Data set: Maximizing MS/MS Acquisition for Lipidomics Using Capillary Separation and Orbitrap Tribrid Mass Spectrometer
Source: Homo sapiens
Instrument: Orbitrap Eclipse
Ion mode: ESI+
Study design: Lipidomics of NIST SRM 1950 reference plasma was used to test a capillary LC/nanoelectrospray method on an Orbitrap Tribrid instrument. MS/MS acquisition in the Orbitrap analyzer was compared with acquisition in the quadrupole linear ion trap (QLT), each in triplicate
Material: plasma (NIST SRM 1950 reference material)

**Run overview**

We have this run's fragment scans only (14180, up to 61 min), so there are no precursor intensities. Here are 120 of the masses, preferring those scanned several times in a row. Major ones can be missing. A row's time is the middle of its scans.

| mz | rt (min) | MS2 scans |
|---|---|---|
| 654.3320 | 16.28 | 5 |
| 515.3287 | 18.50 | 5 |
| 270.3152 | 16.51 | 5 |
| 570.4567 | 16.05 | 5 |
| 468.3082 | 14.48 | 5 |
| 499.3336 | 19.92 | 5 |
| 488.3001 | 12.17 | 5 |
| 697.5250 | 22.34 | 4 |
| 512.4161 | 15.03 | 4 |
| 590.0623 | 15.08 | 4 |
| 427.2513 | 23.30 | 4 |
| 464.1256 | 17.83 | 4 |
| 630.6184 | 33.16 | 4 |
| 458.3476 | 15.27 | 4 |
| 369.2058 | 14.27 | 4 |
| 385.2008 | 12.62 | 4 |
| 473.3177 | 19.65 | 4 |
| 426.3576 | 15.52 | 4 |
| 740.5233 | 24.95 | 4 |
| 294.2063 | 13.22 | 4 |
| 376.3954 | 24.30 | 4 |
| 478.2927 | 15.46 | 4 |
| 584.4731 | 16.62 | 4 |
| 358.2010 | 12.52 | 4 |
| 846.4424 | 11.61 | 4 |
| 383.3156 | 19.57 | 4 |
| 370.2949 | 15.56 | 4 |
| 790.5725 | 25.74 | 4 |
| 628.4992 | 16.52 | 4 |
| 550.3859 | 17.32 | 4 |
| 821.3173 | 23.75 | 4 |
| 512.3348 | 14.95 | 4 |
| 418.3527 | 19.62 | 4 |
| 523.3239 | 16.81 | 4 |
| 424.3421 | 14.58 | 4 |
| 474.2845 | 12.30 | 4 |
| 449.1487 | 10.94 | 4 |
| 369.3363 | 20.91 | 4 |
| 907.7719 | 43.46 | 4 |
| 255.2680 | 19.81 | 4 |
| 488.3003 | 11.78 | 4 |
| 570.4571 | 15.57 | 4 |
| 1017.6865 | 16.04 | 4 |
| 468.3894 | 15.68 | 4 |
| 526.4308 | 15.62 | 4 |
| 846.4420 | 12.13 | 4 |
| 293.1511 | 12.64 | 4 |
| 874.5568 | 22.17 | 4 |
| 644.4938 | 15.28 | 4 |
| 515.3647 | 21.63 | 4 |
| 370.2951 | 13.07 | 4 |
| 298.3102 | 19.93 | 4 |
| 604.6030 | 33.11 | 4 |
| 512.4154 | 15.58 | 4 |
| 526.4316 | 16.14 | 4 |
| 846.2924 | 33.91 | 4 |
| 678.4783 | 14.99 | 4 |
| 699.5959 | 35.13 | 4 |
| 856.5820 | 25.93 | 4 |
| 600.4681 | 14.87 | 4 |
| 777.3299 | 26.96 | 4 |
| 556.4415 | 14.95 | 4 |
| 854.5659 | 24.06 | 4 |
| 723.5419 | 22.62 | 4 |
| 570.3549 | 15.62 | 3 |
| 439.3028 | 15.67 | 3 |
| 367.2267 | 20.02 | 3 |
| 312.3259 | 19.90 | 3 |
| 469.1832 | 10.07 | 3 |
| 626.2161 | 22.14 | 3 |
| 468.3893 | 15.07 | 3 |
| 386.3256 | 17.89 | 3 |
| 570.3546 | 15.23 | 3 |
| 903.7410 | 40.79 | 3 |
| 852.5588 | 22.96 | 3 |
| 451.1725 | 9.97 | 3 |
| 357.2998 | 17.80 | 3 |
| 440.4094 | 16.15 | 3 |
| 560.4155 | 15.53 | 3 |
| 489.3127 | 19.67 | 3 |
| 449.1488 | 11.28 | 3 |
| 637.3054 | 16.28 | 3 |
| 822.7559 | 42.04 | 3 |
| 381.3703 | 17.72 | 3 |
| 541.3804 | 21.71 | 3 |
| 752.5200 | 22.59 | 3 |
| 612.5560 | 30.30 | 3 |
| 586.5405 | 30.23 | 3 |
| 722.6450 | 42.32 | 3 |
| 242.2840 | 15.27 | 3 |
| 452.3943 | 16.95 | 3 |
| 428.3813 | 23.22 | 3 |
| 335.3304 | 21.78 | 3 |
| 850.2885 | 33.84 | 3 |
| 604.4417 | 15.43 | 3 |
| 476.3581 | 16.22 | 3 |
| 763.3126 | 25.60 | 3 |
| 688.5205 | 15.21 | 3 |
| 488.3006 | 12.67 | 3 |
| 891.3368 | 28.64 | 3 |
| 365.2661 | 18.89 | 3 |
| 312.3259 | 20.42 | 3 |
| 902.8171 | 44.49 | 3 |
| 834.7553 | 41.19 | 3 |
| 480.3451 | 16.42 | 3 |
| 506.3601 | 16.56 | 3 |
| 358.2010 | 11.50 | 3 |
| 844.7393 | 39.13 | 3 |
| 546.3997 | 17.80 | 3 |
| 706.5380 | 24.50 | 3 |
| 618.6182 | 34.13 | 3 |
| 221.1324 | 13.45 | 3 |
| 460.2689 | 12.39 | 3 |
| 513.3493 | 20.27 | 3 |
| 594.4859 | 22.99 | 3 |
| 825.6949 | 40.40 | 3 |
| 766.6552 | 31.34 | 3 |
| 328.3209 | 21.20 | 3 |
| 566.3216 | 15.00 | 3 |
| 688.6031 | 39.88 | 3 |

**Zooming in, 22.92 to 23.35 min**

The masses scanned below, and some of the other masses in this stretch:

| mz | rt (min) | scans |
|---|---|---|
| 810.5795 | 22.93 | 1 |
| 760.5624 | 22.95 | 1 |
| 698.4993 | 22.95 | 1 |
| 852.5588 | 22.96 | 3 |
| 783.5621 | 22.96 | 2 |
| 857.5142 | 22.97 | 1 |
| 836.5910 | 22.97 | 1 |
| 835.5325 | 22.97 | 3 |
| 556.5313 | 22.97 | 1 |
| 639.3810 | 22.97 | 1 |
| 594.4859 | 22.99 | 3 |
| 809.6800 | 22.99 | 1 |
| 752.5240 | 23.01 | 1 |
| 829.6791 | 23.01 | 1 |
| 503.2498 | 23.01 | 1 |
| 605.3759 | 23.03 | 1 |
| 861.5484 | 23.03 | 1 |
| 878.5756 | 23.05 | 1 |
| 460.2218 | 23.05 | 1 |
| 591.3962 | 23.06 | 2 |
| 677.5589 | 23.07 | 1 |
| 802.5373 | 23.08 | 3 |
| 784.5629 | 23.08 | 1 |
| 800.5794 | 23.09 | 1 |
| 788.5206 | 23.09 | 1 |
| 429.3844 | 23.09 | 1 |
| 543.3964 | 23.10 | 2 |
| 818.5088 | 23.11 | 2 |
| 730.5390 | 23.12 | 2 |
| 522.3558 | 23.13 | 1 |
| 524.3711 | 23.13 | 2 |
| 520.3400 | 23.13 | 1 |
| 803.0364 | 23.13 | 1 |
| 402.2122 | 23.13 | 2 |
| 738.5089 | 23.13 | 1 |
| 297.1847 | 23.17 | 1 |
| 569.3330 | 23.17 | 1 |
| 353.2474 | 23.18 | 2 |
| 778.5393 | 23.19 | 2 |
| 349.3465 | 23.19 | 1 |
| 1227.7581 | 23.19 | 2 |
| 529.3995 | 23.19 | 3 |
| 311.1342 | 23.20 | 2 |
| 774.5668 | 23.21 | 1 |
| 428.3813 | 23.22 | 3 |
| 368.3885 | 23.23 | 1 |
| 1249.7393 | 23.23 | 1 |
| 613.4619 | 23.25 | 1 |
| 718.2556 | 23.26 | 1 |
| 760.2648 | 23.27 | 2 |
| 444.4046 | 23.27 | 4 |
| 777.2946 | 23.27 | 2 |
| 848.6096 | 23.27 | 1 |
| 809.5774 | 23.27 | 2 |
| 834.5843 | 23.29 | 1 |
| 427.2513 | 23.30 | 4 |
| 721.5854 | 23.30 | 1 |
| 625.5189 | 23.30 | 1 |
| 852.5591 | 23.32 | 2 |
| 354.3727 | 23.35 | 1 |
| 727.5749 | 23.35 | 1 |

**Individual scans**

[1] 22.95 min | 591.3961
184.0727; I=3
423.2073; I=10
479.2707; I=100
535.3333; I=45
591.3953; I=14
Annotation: Likely formula C38H55O3P ([M+H]+, ion C38H56O3P+). Estimated probability 0.82. Class: Benzene and substituted derivatives.
Fragment ions:
423.2073 C26H32O3P+
479.2707 C30H40O3P+
535.3333 C34H48O3P+ loss of C4H8
591.3953 precursor
Candidates for C38H55O3P [M+H]+, with the chance of each:
(4-tert-butylphenyl) bis(2,4-ditert-butylphenyl) phosphite, CC(C)(C)c1ccc(OP(Oc2ccc(C(C)(C)C)cc2C(C)(C)C)Oc2ccc(C(C)(C)C)cc2C(C)(C)C)cc1 0.12
none of these 0.88

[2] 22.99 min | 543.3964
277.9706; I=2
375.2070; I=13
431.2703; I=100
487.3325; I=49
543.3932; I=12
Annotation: Formula candidates: C34H56O3P+, score 0.80. If right, neutral C34H55O3P, [M+H]+. Assuming C34H56O3P+: assigned product ions: 487.3325 C30H48O3P+, 431.2703 C26H40O3P+, 375.2070 C22H32O3P+. Losses from the precursor: C4H8 to 487.3325.

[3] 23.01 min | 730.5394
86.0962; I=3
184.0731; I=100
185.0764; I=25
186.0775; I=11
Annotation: phosphatidylcholine; PC 32:2; C40H76NO8P; [M+H]+.
Fragment ions:
184.0731 C5H15NO4P+

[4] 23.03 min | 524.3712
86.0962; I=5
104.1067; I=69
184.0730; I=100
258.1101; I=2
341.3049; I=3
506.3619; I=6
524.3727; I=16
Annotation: Level 3: LPC 18:0 | C26H54NO7P | [M+H]+.
Fragment ions:
86.0962 C5H12N+
104.1067 C5H14NO+
184.0730 C5H15NO4P+
524.3727 precursor

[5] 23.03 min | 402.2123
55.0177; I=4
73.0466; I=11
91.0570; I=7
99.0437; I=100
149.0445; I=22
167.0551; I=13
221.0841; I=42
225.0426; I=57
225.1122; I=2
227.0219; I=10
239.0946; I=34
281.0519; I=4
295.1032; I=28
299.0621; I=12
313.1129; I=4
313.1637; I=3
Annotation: Reads as siloxane background ion. Estimated probability 0.95.

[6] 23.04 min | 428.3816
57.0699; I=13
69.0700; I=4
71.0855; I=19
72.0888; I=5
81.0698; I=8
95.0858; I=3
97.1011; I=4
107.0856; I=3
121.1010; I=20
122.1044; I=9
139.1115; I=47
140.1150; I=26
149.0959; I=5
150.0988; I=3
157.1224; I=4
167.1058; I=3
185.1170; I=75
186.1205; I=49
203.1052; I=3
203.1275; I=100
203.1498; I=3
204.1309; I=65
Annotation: Likely formula C26H50O4 ([M+H]+, ion C26H51O4+). Estimated probability 0.92. Class: Fatty Acyls. What was isolated is the M+1 isotope of that ion.

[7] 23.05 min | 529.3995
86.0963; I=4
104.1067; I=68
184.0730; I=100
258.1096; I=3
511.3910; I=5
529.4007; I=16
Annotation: Formula candidates: C32H53N2O4+, score 0.83; C25H58N2O7P+, score 0.13. Assuming C32H53N2O4+: peaks explained: 104.1067 C5H14NO+, 86.0963 C5H12N+.

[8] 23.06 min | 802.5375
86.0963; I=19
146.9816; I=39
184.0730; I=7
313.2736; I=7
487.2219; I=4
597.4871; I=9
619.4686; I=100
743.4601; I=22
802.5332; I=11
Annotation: Likely formula C44H78NO8P ([M+Na]+, ion C44H78NNaO8P+). Estimated probability 0.98. Class: Glycerophospholipids.
Fragment ions:
86.0963 C5H12N+
146.9816 C2H5NaO4P+
313.2736 C19H37O3+
597.4871 C39H65O4+
743.4601 C41H69NaO8P+ loss of C3H9N
802.5332 precursor

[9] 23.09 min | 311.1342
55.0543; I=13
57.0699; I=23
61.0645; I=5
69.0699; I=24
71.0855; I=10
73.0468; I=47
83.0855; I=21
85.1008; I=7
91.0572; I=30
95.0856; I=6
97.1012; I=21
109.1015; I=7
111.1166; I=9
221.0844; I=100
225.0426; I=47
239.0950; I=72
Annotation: Reads as siloxane background ion. Estimated probability 0.95.

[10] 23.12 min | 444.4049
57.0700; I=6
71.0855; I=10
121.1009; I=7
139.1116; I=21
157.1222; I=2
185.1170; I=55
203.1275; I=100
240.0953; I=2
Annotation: The ion is C26H54NO4+. Estimated probability 1.00. Class: Fatty Acyls.
Fragment ions:
57.0700 C4H9+
71.0855 C5H11+
121.1009 C9H13+
139.1116 C9H15O+
185.1170 C10H17O3+
203.1275 C10H19O4+

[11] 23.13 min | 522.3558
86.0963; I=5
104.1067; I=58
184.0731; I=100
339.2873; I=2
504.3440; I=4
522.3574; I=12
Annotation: [M+H]+ of LPC 18:1, C26H52NO7P (rule-based lipid annotation). Double-bond position and branching are not determined.
Fragment ions:
86.0963 C5H12N+
104.1067 C5H14NO+
184.0731 C5H15NO4P+
504.3440 C26H51NO6P+ loss of H2O
522.3574 precursor

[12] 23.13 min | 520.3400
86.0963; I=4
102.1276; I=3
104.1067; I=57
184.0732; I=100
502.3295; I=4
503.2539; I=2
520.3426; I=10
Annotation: LPC 18:2, C26H50NO7P, [M+H]+; lysophosphatidylcholine by its class-specific fragments.
Fragment ions:
86.0963 C5H12N+
104.1067 C5H14NO+
184.0732 C5H15NO4P+
502.3295 C26H49NO6P+ loss of H2O
520.3426 precursor

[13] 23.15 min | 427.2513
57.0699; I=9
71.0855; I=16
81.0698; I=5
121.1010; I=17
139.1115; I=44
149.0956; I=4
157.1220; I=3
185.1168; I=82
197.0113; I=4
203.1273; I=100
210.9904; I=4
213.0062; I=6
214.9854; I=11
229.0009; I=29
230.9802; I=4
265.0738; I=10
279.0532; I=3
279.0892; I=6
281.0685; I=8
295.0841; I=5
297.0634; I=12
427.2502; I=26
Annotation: Formula candidates: C23H39O5S+, score 0.25. By mass alone: 139.1115 C9H15O+, 121.1010 C9H13+, 71.0855 C5H11+, 57.0699 C4H9+.

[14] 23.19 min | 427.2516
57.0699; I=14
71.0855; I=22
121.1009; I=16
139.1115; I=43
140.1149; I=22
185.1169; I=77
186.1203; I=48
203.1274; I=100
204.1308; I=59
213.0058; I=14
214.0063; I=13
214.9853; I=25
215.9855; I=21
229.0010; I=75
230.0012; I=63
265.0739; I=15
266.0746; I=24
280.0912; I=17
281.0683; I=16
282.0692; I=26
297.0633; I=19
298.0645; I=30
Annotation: By mass alone: 139.1115 C9H15O+, 121.1009 C9H13+, 71.0855 C5H11+, 57.0699 C4H9+.

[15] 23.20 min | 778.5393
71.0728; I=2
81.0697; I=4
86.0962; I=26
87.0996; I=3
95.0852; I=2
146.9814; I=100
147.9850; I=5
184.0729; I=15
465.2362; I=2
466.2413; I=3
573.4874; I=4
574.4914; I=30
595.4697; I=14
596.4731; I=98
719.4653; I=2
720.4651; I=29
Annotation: Ion formula probably C44H77NO8P+.

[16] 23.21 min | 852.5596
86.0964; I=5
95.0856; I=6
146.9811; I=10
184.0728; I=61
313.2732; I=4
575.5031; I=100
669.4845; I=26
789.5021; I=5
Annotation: Ion formula probably C43H83NO13P+. Estimated probability 0.79. Class: Glycerophospholipids. A better scan would help confirm this.
Fragment ions:
95.0856 C7H11+
184.0728 C5H15NO4P+
313.2732 C19H37O3+
575.5031 C37H67O4+
669.4845 C38H70O7P+

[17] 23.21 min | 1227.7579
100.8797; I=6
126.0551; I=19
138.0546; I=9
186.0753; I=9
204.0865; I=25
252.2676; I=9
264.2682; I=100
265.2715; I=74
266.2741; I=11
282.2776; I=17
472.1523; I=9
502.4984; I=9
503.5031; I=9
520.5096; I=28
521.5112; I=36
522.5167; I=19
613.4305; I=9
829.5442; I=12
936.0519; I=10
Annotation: Likely formula C60H110N2O23 ([M+H]+, ion C60H111N2O23+).

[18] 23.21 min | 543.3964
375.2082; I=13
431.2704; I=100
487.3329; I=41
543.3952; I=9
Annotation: Formula candidates: C34H56O3P+, score 0.48. Losses from the precursor: C4H8 to 487.3329.

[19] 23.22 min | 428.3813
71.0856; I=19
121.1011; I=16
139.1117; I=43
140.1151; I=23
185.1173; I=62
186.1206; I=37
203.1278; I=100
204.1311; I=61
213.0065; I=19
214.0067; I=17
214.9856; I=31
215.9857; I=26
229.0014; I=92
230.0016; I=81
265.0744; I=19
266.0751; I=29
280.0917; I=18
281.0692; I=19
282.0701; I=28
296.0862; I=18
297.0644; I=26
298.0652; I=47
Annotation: Ion formula probably C26H51O4+. What was isolated is the M+1 isotope of that ion.

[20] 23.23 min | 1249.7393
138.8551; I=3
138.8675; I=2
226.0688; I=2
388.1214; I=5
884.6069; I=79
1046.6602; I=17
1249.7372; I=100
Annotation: Appears at about the same time as scan 17, and together they fit one molecule, C60H110N2O23, as [M+H]+ there and [M+Na]+ here. [M+Na]+ of C60H110N2O23; a weak lead is CCCCCCCCCCCCCC=CC(O)C(COC1OC(CO)C(OC2OC(CO)C(OC3OC(CO)C(O)C(O)C3NC(C)=O)C(OC3OC(CO)C(O)C(O)C3O)C2O)C(O)C1O)NC(=O)CCCCCCCCCCCCCCC or something close to it. Estimated probability 0.52. Class: Sphingolipids.

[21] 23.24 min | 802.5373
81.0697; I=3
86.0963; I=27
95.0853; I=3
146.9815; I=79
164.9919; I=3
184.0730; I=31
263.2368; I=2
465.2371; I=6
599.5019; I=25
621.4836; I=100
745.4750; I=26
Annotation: Likely formula C44H78NO8P ([M+Na]+, ion C44H78NNaO8P+). Estimated probability 0.88. Class: Glycerophospholipids. A better scan would help confirm this.
Fragment ions:
86.0963 C5H12N+
146.9815 C2H5NaO4P+
599.5019 C39H67O4+
745.4750 C41H71NaO8P+ loss of C3H7N

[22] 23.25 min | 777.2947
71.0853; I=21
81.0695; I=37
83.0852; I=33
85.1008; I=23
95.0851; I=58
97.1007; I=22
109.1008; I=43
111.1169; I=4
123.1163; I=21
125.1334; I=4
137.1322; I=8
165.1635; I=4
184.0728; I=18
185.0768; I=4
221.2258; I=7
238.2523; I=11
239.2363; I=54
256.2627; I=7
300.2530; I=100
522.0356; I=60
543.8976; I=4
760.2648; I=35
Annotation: Losses from the precursor: NH3 to 760.2648. By mass alone: 137.1322 C10H17+, 123.1163 C9H15+, 109.1008 C8H13+, 97.1007 C7H13+, 95.0851 C7H11+, 85.1008 C6H13+, 83.0852 C6H11+, 81.0695 C6H9+, 71.0853 C5H11+.

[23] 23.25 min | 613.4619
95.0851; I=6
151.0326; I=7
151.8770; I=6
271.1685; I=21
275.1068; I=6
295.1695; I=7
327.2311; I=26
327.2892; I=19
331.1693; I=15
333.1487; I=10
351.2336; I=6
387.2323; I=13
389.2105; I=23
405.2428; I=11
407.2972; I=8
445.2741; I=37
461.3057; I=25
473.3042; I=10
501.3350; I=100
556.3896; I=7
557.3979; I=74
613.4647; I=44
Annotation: Losses from the precursor: C4H8 to 557.3979. By mass alone: 95.0851 C7H11+.

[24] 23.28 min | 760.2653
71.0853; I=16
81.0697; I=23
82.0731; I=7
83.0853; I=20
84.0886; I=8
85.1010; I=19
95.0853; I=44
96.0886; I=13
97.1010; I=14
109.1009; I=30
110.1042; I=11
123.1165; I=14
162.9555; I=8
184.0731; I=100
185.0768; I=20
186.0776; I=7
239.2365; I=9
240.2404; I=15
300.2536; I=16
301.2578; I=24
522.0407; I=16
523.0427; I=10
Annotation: By mass alone: 123.1165 C9H15+, 109.1009 C8H13+, 97.1010 C7H13+, 95.0853 C7H11+, 85.1010 C6H13+, 83.0853 C6H11+, 81.0697 C6H9+, 71.0853 C5H11+.

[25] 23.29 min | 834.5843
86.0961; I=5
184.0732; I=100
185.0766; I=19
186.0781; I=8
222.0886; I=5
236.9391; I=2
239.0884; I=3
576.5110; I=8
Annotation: Ion formula probably C44H85NO11P+. Estimated probability 0.53.
Fragment ions:
86.0961 C5H12N+
184.0732 C5H15NO4P+
222.0886 C8H17NO4P+
576.5110 C33H71NO4P+

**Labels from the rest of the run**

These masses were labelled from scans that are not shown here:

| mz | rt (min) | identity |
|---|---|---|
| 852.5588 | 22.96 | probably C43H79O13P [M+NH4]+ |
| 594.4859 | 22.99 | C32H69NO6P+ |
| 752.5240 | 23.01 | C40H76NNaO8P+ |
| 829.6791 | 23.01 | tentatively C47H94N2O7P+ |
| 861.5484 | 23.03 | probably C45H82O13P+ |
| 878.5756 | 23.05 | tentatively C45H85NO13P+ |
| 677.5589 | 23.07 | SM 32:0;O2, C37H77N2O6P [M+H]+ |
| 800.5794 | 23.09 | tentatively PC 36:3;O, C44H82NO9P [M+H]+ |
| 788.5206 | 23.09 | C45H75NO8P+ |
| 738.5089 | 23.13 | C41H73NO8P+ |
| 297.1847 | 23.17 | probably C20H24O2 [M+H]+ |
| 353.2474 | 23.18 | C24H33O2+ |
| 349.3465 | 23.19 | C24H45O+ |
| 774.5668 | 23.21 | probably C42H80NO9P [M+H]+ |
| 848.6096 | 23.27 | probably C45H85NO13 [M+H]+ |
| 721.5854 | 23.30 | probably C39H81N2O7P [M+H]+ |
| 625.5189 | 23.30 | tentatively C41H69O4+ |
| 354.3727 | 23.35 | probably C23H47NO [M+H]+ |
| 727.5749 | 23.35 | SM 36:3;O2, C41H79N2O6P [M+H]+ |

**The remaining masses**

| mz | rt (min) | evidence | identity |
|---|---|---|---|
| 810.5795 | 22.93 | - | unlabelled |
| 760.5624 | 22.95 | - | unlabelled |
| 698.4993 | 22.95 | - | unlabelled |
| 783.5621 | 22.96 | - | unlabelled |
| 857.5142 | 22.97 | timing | probably [M+Na]+ of the molecule that gives 852.5588 (C43H79O13P) |
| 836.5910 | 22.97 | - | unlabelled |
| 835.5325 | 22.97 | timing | probably [M+H]+ of the molecule that gives 852.5588 (C43H79O13P) |
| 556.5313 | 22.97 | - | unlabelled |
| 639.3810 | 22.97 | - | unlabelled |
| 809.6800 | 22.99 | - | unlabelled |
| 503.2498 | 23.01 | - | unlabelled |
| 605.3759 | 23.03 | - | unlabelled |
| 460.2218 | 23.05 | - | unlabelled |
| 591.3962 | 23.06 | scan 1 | probably C38H55O3P [M+H]+ |
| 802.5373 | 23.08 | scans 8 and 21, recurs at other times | probably C44H78NO8P [M+Na]+ (perhaps background, or a peak's tail) |
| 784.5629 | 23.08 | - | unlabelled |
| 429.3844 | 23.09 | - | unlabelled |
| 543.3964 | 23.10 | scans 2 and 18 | unlabelled |
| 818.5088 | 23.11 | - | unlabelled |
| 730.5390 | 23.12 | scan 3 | PC 32:2, C40H76NO8P [M+H]+ |
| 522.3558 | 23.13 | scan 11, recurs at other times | LPC 18:1, C26H52NO7P [M+H]+ (perhaps background, or a peak's tail) |
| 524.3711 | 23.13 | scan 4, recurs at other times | LPC 18:0, C26H54NO7P [M+H]+ (perhaps background, or a peak's tail) |
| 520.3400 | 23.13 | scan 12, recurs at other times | LPC 18:2, C26H50NO7P [M+H]+ (perhaps background, or a peak's tail) |
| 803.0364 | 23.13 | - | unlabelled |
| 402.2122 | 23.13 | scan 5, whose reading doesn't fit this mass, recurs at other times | unlabelled (perhaps background, or a peak's tail) |
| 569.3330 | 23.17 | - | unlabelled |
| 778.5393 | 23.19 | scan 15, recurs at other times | tentatively C44H77NO8P+ (perhaps background, or a peak's tail) |
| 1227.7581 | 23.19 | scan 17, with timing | probably [M+H]+ of the molecule that gives 1249.7393 (C60H110N2O23) |
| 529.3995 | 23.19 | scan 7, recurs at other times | unlabelled (perhaps background, or a peak's tail) |
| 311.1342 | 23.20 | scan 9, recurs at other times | probably a siloxane background ion (perhaps background, or a peak's tail) |
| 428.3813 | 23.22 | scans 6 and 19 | perhaps an isotope peak of C26H51O4+ |
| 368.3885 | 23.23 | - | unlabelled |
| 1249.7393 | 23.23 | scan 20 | tentatively CCCCCCCCCCCCCC=CC(O)C(COC1OC(CO)C(OC2OC(CO)C(OC3OC(CO)C(O)C(O)C3NC(C)=O)C(OC3OC(CO)C(O)C(O)C3O)C2O)C(O)C1O)NC(=O)CCCCCCCCCCCCCCC or an isomer, C60H110N2O23 [M+Na]+ |
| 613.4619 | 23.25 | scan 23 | unlabelled |
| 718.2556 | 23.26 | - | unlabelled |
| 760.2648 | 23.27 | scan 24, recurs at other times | unlabelled (perhaps background, or a peak's tail) |
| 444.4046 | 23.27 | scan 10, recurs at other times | C26H54NO4+ (perhaps background, or a peak's tail) |
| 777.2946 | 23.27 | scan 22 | unlabelled |
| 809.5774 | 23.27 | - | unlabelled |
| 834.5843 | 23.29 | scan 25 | tentatively C44H85NO11P+ |
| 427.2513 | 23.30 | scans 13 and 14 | unlabelled |
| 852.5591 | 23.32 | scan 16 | tentatively C43H83NO13P+ |

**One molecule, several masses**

- At 22.96 min, 3 masses probably come from one molecule, C43H79O13P: 852.5588 [M+NH4]+, 835.5325 [M+H]+ and 857.5142 [M+Na]+.
- At 23.23 min, 2 masses probably come from one molecule, tentatively CCCCCCCCCCCCCC=CC(O)C(COC1OC(CO)C(OC2OC(CO)C(OC3OC(CO)C(O)C(O)C3NC(C)=O)C(OC3OC(CO)C(O)C(O)C3O)C2O)C(O)C1O)NC(=O)CCCCCCCCCCCCCCC or an isomer (C60H110N2O23): 1249.7393 [M+Na]+ and 1227.7581 [M+H]+.